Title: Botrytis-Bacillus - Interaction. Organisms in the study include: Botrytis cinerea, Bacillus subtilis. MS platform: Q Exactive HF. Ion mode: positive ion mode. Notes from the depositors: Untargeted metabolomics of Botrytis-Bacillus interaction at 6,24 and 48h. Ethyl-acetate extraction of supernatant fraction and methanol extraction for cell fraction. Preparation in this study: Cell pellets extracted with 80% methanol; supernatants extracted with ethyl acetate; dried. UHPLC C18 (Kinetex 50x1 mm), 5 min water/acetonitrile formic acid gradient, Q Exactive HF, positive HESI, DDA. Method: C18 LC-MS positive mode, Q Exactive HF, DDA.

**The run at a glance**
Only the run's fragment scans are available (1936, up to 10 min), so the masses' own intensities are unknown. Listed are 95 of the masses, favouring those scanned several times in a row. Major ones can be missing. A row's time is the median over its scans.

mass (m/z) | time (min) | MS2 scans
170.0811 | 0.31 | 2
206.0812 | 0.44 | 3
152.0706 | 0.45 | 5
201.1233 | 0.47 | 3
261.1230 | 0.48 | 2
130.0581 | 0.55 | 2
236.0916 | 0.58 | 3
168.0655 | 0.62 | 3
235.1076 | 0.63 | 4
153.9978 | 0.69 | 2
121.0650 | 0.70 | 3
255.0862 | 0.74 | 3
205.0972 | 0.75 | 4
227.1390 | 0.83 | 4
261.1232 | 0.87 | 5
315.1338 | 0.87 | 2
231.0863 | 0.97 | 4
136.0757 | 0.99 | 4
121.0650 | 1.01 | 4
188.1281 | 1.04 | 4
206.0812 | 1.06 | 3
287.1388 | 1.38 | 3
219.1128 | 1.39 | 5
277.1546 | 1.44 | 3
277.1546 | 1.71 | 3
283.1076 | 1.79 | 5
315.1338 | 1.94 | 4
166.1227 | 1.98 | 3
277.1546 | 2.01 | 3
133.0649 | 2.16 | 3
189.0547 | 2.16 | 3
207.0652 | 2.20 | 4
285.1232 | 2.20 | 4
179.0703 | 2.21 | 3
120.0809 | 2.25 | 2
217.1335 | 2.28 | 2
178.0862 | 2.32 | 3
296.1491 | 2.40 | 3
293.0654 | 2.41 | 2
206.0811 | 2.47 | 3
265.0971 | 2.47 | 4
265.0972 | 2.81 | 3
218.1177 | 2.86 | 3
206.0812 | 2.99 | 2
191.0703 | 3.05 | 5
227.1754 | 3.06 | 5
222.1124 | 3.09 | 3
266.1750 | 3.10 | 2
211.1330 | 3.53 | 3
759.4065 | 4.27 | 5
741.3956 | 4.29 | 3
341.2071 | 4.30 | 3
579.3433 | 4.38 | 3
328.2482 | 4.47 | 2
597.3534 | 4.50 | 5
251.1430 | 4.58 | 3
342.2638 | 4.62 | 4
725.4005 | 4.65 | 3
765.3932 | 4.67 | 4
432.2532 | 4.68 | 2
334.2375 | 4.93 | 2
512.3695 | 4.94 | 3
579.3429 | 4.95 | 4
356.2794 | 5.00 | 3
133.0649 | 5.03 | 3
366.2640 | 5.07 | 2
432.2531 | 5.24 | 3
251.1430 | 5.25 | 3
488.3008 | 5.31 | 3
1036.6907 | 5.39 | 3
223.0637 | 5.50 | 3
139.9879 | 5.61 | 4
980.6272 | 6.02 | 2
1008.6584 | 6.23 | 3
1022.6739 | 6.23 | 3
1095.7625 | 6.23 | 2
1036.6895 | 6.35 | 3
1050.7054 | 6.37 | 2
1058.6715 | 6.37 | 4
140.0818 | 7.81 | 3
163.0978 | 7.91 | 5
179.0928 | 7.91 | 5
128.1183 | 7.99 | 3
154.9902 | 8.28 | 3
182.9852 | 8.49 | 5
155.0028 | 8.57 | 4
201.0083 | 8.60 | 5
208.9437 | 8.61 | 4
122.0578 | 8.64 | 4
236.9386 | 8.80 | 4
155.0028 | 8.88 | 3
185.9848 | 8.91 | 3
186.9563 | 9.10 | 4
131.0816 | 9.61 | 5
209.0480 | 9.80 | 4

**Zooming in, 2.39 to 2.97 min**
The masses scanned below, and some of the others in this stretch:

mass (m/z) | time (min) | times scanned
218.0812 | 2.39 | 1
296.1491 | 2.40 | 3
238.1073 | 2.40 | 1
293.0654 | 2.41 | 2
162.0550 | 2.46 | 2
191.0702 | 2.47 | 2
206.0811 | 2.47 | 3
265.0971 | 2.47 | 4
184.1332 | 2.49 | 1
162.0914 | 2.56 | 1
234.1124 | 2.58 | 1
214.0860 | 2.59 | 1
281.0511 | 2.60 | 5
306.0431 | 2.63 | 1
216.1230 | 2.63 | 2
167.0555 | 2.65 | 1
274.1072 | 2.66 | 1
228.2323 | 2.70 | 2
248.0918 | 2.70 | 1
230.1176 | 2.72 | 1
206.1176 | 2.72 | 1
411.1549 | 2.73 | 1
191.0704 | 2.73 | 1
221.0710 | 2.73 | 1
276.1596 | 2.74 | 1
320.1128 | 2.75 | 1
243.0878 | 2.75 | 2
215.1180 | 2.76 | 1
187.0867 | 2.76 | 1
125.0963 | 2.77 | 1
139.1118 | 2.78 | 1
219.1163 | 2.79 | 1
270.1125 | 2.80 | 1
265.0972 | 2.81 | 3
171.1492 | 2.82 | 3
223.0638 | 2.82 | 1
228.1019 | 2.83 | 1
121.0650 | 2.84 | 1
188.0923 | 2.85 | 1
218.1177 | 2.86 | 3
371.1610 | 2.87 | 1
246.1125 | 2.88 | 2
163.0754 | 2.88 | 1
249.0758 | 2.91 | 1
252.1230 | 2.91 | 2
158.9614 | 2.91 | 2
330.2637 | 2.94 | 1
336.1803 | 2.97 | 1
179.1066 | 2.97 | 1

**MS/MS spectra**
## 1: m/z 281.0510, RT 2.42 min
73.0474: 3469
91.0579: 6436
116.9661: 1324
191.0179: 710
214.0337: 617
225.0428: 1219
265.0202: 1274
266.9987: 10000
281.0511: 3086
Likely siloxane background ion.

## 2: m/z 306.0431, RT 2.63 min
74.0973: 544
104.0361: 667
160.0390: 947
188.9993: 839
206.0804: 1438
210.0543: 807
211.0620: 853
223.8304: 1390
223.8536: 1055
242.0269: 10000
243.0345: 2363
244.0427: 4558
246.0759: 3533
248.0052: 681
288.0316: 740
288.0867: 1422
Ion C14H12NO5S+, likely [M+H]+ of C14H11NO5S; structure open.
Fragment ions:
m/z 160.0390 C9H6NO2+ (C5H6O3S lost)
m/z 242.0269 C13H8NO2S+ (CH2O2 + H2O lost)
m/z 243.0345 C13H9NO2S+•
m/z 244.0427 C13H10NO2S+ (CH2O3 lost)
m/z 246.0759 C13H12NO4+ (COS lost)

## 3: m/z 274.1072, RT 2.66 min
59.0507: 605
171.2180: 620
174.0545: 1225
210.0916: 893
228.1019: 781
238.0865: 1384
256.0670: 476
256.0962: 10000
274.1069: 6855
Ion C15H16NO4+, likely [M+H]+ of C15H15NO4; structure open.

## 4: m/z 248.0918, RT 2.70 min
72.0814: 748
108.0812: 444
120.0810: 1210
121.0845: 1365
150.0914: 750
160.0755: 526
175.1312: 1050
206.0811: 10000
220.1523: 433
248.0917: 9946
Tentative composition C13H14NO4+.
Fragment ions:
m/z 108.0812 C7H10N+ (C6H4O4 lost)
m/z 120.0810 C8H10N+ (C5H4O4 lost)
m/z 150.0914 C9H12NO+ (C4H2O3 lost)
m/z 160.0755 C10H10NO+ (C3H4O3 lost)
m/z 206.0811 C11H12NO3+ (C2H2O lost)
m/z 248.0917 C13H14NO4+ precursor

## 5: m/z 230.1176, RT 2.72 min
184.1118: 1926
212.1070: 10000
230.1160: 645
Ion C14H16NO2+, likely [M+H]+ of C14H15NO2; structure open.
Fragment ions:
m/z 184.1118 C13H14N+ (CH2O2 lost)
m/z 212.1070 C14H14NO+ (H2O lost)
m/z 230.1160 C14H16NO2+ precursor

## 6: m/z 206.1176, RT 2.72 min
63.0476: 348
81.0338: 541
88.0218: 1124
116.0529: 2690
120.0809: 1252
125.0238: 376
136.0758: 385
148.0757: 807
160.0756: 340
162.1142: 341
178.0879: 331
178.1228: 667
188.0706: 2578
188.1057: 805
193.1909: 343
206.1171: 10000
The ion is C12H16NO2+. A better scan would help confirm this.

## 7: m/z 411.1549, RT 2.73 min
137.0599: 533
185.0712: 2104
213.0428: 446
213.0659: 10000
Level 4: C22H22N2O6 | [M+H]+.
Fragment ions:
m/z 137.0599 C8H9O2+
m/z 185.0712 C11H9N2O+
m/z 213.0659 C12H9N2O2+ (C10H14O4 lost)

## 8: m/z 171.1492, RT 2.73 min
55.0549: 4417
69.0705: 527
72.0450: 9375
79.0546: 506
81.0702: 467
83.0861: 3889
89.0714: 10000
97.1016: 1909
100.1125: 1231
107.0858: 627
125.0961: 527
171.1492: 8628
Ion C9H19N2O+, likely [M+H]+ of C9H18N2O; structure open.
Ranked candidates for C9H18N2O [M+H]+:
3-Cyclohexyl-1,1-dimethylurea, CN(C)C(=O)NC1CCCCC1 (48%)
not listed (52%)
Fragment ions:
m/z 55.0549 C4H7+ (C5H12N2O lost)
m/z 69.0705 C5H9+ (C4H10N2O lost)
m/z 72.0450 C3H6NO+ (C6H13N lost)
m/z 79.0546 C6H7+
m/z 81.0702 C6H9+ (C3H10N2O lost)
m/z 83.0861 C6H11+ (C3H8N2O lost)
m/z 89.0714 C3H9N2O+ (C6H10 lost)
m/z 97.1016 C7H13+ (C2H6N2O lost)
m/z 100.1125 C6H14N+ (C3H5NO lost)
m/z 107.0858 C8H11+
m/z 125.0961 C8H13O+ (CH6N2 lost)
m/z 171.1492 C9H19N2O+ precursor

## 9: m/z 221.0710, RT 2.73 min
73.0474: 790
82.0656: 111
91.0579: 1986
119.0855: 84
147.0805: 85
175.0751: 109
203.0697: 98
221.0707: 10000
Tentative composition C14H9N2O+.

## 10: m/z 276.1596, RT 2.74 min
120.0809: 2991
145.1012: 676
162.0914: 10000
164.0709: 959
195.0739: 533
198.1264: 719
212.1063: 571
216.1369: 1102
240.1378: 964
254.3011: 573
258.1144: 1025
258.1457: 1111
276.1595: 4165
The ion is C16H22NO3+.
Fragment ions:
m/z 120.0809 C8H10N+ (C8H12O3 lost)
m/z 145.1012 C11H13+ (C5H9NO3 lost)
m/z 162.0914 C10H12NO+ (C6H10O2 lost)
m/z 164.0709 C9H10NO2+ (C7H12O lost)
m/z 240.1378 C16H18NO+ (2 H2O lost)
m/z 276.1595 C16H22NO3+ precursor

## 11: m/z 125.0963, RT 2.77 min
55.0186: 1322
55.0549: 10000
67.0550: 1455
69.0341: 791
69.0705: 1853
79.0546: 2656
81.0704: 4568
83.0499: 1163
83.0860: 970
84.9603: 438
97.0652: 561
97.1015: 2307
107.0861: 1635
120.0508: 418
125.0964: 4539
Ion C8H13O+, likely [M+H]+ of C8H12O; structure open.
Fragment ions:
m/z 55.0186 C3H3O+ (C5H10 lost)
m/z 55.0549 C4H7+ (C4H6O lost)
m/z 67.0550 C5H7+ (C3H6O lost)
m/z 69.0341 C4H5O+ (C4H8 lost)
m/z 69.0705 C5H9+ (C3H4O lost)
m/z 79.0546 C6H7+ (C2H6O lost)
m/z 81.0704 C6H9+ (C2H4O lost)
m/z 83.0499 C5H7O+ (C3H6 lost)
m/z 83.0860 C6H11+ (C2H2O lost)
m/z 97.0652 C6H9O+ (C2H4 lost)
m/z 97.1015 C7H13+ (CO lost)
m/z 107.0861 C8H11+ (H2O lost)
m/z 125.0964 C8H13O+ precursor

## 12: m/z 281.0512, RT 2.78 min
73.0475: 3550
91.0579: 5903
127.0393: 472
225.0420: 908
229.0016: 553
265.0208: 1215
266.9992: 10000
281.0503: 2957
Likely siloxane background ion.

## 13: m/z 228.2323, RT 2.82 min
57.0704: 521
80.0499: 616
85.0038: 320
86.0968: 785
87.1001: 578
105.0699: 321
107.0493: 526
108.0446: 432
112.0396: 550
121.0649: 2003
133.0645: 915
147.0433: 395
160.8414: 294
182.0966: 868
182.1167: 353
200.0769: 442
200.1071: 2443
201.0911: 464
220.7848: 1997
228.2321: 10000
The ion is C14H30NO+. A better scan would help confirm this.

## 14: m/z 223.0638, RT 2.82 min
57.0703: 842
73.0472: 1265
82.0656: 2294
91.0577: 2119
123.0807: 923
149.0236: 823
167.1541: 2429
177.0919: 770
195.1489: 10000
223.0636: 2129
Likely siloxane background ion. A better scan would help confirm this.

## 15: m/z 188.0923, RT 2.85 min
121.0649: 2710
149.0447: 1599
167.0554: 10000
Likely siloxane background ion.

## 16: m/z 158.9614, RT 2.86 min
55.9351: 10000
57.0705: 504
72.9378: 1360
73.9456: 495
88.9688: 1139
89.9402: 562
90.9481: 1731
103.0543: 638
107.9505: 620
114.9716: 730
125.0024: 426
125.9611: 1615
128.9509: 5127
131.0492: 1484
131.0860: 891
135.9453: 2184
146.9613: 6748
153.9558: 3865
Likely salt cluster ion.

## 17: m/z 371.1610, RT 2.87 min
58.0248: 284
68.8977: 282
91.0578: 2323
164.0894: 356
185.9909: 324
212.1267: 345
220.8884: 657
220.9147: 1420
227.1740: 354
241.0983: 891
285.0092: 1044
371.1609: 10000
Likely metal adduct ion. A better scan would help confirm this.

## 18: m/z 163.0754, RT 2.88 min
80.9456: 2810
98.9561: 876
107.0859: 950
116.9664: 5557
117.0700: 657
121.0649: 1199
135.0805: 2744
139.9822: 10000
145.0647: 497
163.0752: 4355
The ion is C10H11O2+. A better scan would help confirm this. Much of the strong signal is not assigned to this ion.

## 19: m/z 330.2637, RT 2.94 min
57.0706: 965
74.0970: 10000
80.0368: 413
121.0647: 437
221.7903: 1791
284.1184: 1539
Tentative composition C18H36NO4+.
Fragment ions:
m/z 57.0706 C4H9+
m/z 74.0970 C4H12N+
m/z 121.0647 C8H9O+

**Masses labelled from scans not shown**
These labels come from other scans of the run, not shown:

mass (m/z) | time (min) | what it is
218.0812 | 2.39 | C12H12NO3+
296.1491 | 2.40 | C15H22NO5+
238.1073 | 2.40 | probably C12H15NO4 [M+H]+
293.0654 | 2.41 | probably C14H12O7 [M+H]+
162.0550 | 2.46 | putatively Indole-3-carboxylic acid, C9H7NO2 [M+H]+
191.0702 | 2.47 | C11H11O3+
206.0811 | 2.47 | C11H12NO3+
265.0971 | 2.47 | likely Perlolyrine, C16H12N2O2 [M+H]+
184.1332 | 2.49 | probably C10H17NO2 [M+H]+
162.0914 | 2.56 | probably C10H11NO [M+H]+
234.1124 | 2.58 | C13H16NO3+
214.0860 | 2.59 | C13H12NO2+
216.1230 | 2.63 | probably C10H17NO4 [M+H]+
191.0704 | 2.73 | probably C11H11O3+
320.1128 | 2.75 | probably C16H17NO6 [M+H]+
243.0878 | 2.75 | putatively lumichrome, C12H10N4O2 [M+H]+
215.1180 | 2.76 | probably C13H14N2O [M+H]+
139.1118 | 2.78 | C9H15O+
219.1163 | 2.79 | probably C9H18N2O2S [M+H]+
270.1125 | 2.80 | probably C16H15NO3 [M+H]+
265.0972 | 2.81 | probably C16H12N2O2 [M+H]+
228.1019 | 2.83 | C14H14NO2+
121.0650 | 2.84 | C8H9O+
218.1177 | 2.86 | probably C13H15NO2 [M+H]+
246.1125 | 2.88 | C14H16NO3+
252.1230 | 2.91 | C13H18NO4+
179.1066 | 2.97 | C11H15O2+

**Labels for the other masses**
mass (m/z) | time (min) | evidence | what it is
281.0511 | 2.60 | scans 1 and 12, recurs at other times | probably a siloxane background ion (perhaps background, or a peak's tail)
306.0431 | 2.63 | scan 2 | probably C14H11NO5S [M+H]+
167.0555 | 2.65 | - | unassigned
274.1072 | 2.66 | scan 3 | probably C15H15NO4 [M+H]+
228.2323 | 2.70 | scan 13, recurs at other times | probably C14H30NO+ (perhaps background, or a peak's tail)
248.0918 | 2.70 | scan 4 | tentatively C13H14NO4+
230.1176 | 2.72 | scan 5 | probably C14H15NO2 [M+H]+
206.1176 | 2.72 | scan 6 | probably C12H16NO2+
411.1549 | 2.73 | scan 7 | probably C22H22N2O6 [M+H]+
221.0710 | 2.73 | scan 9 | tentatively C14H9N2O+
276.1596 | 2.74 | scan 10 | C16H22NO3+
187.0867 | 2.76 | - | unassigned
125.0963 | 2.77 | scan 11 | probably C8H12O [M+H]+
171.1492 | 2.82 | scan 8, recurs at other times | probably C9H18N2O [M+H]+ (perhaps background, or a peak's tail)
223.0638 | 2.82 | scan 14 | probably a siloxane background ion
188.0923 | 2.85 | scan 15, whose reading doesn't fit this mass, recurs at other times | unassigned (perhaps background, or a peak's tail)
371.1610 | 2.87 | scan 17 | probably a metal adduct ion
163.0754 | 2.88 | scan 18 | probably C10H11O2+ (the spectrum may be mixed)
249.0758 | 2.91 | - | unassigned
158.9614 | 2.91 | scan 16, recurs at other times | probably a salt cluster ion (perhaps background, or a peak's tail)
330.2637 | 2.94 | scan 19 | tentatively C18H36NO4+
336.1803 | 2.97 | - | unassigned